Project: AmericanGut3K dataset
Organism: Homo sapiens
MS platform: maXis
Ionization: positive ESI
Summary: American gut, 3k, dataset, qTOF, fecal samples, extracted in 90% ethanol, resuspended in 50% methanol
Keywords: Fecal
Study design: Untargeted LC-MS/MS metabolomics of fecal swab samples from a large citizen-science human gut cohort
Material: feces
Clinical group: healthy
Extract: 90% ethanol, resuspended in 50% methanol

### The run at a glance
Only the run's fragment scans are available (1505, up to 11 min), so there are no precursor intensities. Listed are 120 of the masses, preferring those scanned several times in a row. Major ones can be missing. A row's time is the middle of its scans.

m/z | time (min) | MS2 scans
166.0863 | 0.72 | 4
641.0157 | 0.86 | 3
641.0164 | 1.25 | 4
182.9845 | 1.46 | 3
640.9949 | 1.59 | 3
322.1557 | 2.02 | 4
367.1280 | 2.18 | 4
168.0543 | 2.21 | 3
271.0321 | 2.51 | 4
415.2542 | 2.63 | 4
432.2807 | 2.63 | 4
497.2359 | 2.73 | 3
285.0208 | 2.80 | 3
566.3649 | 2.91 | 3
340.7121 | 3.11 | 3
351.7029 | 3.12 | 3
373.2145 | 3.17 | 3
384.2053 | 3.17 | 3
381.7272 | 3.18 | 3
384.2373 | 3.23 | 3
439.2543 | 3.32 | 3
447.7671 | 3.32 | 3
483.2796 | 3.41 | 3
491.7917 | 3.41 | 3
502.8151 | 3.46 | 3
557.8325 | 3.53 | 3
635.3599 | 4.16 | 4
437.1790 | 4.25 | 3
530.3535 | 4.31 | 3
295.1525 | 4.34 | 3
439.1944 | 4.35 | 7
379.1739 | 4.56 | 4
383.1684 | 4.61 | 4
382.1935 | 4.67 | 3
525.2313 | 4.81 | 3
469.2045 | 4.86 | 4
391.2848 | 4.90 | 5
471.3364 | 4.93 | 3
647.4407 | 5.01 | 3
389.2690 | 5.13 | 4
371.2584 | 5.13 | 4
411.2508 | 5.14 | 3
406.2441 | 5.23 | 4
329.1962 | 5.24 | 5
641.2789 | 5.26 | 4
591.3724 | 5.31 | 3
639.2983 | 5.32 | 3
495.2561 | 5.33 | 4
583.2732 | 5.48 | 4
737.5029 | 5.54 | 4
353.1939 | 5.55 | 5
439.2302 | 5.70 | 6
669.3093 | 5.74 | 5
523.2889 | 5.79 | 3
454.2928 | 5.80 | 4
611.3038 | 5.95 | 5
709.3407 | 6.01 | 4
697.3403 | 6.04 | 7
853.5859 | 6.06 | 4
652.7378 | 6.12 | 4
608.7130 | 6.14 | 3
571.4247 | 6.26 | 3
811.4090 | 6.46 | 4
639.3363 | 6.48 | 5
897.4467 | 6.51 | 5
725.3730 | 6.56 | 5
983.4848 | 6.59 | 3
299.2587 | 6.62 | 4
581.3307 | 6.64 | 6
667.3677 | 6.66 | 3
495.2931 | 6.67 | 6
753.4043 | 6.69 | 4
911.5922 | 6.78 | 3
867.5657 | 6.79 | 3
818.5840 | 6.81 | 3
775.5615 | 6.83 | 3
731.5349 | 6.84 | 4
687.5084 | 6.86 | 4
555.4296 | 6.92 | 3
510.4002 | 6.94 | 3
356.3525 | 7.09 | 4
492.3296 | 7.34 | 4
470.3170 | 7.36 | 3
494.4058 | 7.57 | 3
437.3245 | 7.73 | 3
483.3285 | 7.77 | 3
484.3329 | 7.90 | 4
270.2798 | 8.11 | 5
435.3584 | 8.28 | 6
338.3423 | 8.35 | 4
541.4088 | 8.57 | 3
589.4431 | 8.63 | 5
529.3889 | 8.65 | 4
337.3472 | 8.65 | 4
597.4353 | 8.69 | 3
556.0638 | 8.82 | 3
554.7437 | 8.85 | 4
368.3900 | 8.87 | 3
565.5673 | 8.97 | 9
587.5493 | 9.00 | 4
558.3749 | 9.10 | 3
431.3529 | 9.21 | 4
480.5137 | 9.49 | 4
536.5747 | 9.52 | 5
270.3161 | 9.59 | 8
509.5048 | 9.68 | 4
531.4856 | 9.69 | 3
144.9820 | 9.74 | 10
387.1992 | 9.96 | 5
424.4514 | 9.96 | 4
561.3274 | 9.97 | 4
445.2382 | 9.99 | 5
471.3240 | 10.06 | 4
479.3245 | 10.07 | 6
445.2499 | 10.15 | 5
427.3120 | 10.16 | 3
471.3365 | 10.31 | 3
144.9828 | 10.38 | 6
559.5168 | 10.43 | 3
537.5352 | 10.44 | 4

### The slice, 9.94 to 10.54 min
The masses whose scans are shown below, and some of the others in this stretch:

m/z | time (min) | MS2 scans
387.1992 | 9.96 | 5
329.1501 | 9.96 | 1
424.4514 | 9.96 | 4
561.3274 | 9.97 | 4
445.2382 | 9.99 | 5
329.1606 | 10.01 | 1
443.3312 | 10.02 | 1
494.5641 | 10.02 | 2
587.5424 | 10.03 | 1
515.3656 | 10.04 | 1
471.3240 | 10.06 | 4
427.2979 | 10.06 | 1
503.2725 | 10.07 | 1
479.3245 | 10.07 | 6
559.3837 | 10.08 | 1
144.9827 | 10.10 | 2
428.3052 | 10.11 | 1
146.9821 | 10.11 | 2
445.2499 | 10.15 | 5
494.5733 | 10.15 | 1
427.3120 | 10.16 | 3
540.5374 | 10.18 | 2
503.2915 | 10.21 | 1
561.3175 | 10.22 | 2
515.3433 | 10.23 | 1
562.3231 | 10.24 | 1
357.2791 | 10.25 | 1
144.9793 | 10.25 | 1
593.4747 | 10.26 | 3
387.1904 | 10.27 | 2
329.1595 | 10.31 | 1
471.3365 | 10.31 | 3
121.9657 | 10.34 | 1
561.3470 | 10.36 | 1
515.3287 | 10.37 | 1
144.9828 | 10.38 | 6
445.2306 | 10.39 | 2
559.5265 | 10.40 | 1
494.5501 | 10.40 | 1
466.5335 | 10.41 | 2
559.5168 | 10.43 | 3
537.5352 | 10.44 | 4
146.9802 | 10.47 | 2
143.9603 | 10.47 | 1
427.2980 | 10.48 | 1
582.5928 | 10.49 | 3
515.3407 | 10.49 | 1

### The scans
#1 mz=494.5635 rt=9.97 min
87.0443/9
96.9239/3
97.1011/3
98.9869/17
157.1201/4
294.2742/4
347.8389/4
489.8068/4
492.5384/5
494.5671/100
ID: Best ion formula, uncertain: C34H72N+. This scan alone may not settle the call.

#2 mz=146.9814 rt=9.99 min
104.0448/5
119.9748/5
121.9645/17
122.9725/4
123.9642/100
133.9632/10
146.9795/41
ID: Reads as inorganic or metal-containing ion. Estimated probability 0.80.

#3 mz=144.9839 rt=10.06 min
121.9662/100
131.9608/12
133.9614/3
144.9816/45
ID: Best ion formula, uncertain: C5H2N2NaS+. This scan alone may not settle the call. Much of the strong signal is not assigned to this ion.

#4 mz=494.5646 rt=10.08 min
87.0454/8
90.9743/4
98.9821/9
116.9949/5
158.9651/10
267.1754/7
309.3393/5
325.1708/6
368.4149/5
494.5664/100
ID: Best ion formula, uncertain: C34H72N+.

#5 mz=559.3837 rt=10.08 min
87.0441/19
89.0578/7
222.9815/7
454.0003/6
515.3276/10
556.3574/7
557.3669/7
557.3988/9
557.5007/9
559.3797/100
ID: Fragments with one fitting formula: 87.0441 C4H7O2+. No confident formula. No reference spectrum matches.

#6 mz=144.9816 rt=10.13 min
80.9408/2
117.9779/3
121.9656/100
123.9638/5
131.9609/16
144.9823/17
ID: Reads as inorganic or metal-containing ion. Estimated probability 0.80.

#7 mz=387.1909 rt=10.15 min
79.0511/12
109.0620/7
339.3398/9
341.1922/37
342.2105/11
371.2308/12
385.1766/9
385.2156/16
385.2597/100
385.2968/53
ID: Best ion formula, uncertain: C21H27N2O5+. This scan alone may not settle the call.

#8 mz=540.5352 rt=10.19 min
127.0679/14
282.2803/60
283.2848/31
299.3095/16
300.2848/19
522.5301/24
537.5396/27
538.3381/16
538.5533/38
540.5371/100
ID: The ion is C34H70NO3+.

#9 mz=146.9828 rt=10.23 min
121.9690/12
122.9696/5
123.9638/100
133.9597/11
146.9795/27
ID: Reads as inorganic or metal-containing ion. Estimated probability 0.80.

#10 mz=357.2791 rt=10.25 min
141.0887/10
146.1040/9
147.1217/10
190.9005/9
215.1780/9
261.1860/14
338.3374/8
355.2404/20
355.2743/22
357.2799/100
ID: The ion is C24H37O2+. This scan alone may not settle the call.

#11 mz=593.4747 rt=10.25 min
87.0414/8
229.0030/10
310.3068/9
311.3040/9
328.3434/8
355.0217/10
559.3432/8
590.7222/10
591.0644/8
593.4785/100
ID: Best ion formula, uncertain: C36H65O6+. This scan alone may not settle the call.

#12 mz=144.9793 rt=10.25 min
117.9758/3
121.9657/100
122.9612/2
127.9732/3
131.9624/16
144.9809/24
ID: Reads as inorganic or metal-containing ion. Estimated probability 0.80.

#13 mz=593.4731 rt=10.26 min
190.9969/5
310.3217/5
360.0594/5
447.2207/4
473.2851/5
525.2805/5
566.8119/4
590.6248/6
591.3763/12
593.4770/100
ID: Best ion formula, uncertain: C36H65O6+. This scan alone may not settle the call.

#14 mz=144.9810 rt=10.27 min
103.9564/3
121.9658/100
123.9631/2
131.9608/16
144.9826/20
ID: Reads as inorganic or metal-containing ion. Estimated probability 0.80.

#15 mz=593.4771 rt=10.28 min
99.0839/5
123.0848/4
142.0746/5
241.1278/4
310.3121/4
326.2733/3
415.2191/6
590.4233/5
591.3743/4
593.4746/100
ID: Best ion formula, uncertain: C36H65O6+. This scan alone may not settle the call.

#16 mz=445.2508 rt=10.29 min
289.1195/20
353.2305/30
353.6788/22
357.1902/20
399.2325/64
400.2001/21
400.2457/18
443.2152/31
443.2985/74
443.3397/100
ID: Best ion formula, uncertain: C28H33N2O3+. This scan alone may not settle the call.

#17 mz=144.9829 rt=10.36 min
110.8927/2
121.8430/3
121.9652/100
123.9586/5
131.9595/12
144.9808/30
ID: Best ion formula, uncertain: C5H2N2NaS+. This scan alone may not settle the call. Much of the strong signal is not assigned to this ion.

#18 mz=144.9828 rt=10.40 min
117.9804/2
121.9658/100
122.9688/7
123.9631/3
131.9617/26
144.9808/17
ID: Reads as inorganic or metal-containing ion. Estimated probability 0.80.

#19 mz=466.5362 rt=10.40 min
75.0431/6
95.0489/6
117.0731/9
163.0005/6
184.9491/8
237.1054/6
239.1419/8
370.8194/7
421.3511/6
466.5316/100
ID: Best ion formula, uncertain: C32H68N+. This scan alone may not settle the call.

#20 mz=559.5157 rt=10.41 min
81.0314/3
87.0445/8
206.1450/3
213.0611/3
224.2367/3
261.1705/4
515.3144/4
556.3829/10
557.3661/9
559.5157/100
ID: Best ion formula, uncertain: C34H68N2NaO2+. This ion alone may not settle the call.

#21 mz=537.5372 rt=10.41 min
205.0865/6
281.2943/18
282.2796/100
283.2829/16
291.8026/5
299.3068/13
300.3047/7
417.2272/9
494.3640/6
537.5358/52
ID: Likely formula C34H68N2O2 ([M+H]+, ion C34H69N2O2+). This scan alone may not settle the call. Estimated probability 0.76.
Peak formulas, by exact mass:
  m/z 537.5358 precursor
  m/z 299.3068 C18H39N2O+
  m/z 282.2796 C18H36NO+
  m/z 281.2943 C18H37N2+
Candidates for C34H68N2O2 [M+H]+, with the chance of each:
  24% N-[2-(hexadecanoylamino)ethyl]hexadecanamide, CCCCCCCCCCCCCCCC(=O)NCCNC(=O)CCCCCCCCCCCCCCC
  6% 2-hexyl-N-[2-(2-hexyldecanoylamino)ethyl]decanamide, CCCCCCCCC(CCCCCC)C(=O)NCCNC(=O)C(CCCCCC)CCCCCCCC
  70% something else

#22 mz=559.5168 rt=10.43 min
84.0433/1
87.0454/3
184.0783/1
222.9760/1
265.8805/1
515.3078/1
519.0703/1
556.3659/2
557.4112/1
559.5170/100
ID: Elutes with scan 21, and the two masses fit one molecule, C34H68N2O2, as [M+H]+ there and [M+Na]+ here. So this ion is probably C34H68N2NaO2+.

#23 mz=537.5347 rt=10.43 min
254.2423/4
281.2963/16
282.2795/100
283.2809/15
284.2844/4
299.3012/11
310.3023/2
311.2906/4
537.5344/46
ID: Tentatively N-[2-(hexadecanoylamino)ethyl]hexadecanamide, CCCCCCCCCCCCCCCC(=O)NCCNC(=O)CCCCCCCCCCCCCCC or a related isomer (C34H68N2O2, [M+H]+). This scan alone may not settle the call. Estimated probability 0.53.
Peak formulas, by exact mass:
  m/z 537.5344 precursor
  m/z 282.2795 C18H36NO+
  m/z 281.2963 C18H37N2+

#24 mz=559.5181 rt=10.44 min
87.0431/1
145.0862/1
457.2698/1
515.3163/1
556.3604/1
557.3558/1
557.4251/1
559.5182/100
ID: Elutes with scan 23, and together they fit one molecule, C34H68N2O2, as [M+H]+ there and [M+Na]+ here. That would make the ion C34H68N2NaO2+.

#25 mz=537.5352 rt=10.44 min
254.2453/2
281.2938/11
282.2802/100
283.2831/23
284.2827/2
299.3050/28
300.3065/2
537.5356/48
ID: Tentatively N-[2-(hexadecanoylamino)ethyl]hexadecanamide, CCCCCCCCCCCCCCCC(=O)NCCNC(=O)CCCCCCCCCCCCCCC or a related isomer (C34H68N2O2, [M+H]+). Estimated probability 0.68. Likely class: Fatty Acyls.
Peak formulas, by exact mass:
  m/z 537.5356 precursor
  m/z 299.3050 C18H39N2O+
  m/z 282.2802 C18H36NO+
  m/z 281.2938 C18H37N2+

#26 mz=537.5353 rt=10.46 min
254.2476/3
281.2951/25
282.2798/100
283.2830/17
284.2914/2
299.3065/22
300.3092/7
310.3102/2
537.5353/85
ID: Tentatively N-[2-(hexadecanoylamino)ethyl]hexadecanamide, CCCCCCCCCCCCCCCC(=O)NCCNC(=O)CCCCCCCCCCCCCCC or a related isomer (C34H68N2O2, [M+H]+). Estimated probability 0.68.
Peak formulas, by exact mass:
  m/z 537.5353 precursor
  m/z 299.3065 C18H39N2O+
  m/z 282.2798 C18H36NO+
  m/z 281.2951 C18H37N2+

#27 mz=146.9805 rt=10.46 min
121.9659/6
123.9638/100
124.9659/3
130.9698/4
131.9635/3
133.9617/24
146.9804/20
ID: Reads as inorganic or metal-containing ion. Estimated probability 0.80.

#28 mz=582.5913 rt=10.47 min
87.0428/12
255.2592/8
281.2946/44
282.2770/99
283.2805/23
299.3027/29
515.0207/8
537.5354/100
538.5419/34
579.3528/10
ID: [M+NH4]+ of C36H72N2O2; probably N-[2-(hexadecanoylamino)ethyl]octadecanamide, CCCCCCCCCCCCCCCCCC(=O)NCCNC(=O)CCCCCCCCCCCCCCC or a near isomer. Estimated probability 0.70.
Peak formulas, by exact mass:
  m/z 537.5354 C34H69N2O2+ (C2H7N lost)
  m/z 282.2770 C18H36NO+
  m/z 281.2946 C18H37N2+

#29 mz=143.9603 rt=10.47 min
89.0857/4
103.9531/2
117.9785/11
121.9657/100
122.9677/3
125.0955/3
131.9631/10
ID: Reads as inorganic or metal-containing ion. This scan alone may not settle the call. Estimated probability 0.60.

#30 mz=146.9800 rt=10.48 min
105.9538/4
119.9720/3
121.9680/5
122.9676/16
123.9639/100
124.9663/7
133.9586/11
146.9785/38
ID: Reads as inorganic or metal-containing ion. Estimated probability 0.80.

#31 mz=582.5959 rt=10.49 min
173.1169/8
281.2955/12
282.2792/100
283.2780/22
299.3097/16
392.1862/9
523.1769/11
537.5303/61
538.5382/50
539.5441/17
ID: Best ion formula, uncertain: C36H76N3O2+. This scan alone may not settle the call.

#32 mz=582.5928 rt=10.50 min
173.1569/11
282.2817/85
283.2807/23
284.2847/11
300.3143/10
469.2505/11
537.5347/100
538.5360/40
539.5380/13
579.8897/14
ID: Best ion formula, uncertain: C36H76N3O2+. This scan alone may not settle the call.

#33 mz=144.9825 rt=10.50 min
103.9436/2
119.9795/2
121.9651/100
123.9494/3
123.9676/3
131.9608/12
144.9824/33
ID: Reads as inorganic or metal-containing ion. Estimated probability 0.80.

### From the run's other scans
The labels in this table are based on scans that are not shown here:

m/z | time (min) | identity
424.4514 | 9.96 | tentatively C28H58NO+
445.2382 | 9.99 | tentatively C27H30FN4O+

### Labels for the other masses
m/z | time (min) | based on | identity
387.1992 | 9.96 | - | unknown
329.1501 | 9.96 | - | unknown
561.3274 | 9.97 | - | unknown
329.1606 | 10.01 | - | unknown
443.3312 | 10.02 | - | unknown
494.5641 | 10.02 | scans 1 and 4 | tentatively C34H72N+
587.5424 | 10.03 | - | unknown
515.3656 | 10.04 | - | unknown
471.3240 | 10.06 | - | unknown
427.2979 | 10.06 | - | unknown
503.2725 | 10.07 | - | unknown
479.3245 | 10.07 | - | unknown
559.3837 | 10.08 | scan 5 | unknown
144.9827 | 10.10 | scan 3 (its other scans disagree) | tentatively C5H2N2NaS+ (the spectrum may be mixed)
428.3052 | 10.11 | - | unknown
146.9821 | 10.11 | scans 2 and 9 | probably an inorganic or metal-containing ion
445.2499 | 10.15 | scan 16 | tentatively C28H33N2O3+
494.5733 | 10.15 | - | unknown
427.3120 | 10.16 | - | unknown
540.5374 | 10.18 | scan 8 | probably C34H70NO3+
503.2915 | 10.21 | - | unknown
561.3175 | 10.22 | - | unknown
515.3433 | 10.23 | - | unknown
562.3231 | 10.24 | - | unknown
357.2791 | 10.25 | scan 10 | probably C24H37O2+
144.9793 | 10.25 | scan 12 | probably an inorganic or metal-containing ion
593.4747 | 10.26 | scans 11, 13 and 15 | tentatively C36H65O6+
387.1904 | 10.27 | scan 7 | tentatively C21H27N2O5+
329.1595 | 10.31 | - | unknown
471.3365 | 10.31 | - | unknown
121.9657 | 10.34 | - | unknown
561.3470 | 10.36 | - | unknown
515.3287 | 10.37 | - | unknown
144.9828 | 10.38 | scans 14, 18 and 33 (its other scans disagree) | probably an inorganic or metal-containing ion
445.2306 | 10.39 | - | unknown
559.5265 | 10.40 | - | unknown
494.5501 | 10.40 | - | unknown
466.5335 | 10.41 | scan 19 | tentatively C32H68N+
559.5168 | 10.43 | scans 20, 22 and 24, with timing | probably [M+Na]+ of the molecule that gives 537.5352 (tentatively N-[2-(hexadecanoylamino)ethyl]hexadecanamide or an isomer), usually a lab contaminant
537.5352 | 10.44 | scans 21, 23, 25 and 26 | tentatively N-[2-(hexadecanoylamino)ethyl]hexadecanamide or an isomer, C34H68N2O2 [M+H]+, usually a lab contaminant
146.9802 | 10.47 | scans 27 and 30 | probably an inorganic or metal-containing ion
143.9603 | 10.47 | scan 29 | probably an inorganic or metal-containing ion
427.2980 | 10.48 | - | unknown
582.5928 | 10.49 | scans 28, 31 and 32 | likely N-[2-(hexadecanoylamino)ethyl]octadecanamide or an isomer, C36H72N2O2 [M+NH4]+, usually a lab contaminant
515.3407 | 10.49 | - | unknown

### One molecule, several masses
- At 10.44 min, 2 masses probably come from one molecule, tentatively N-[2-(hexadecanoylamino)ethyl]hexadecanamide or an isomer (C34H68N2O2), usually a lab contaminant: 537.5352 [M+H]+ and 559.5168 [M+Na]+.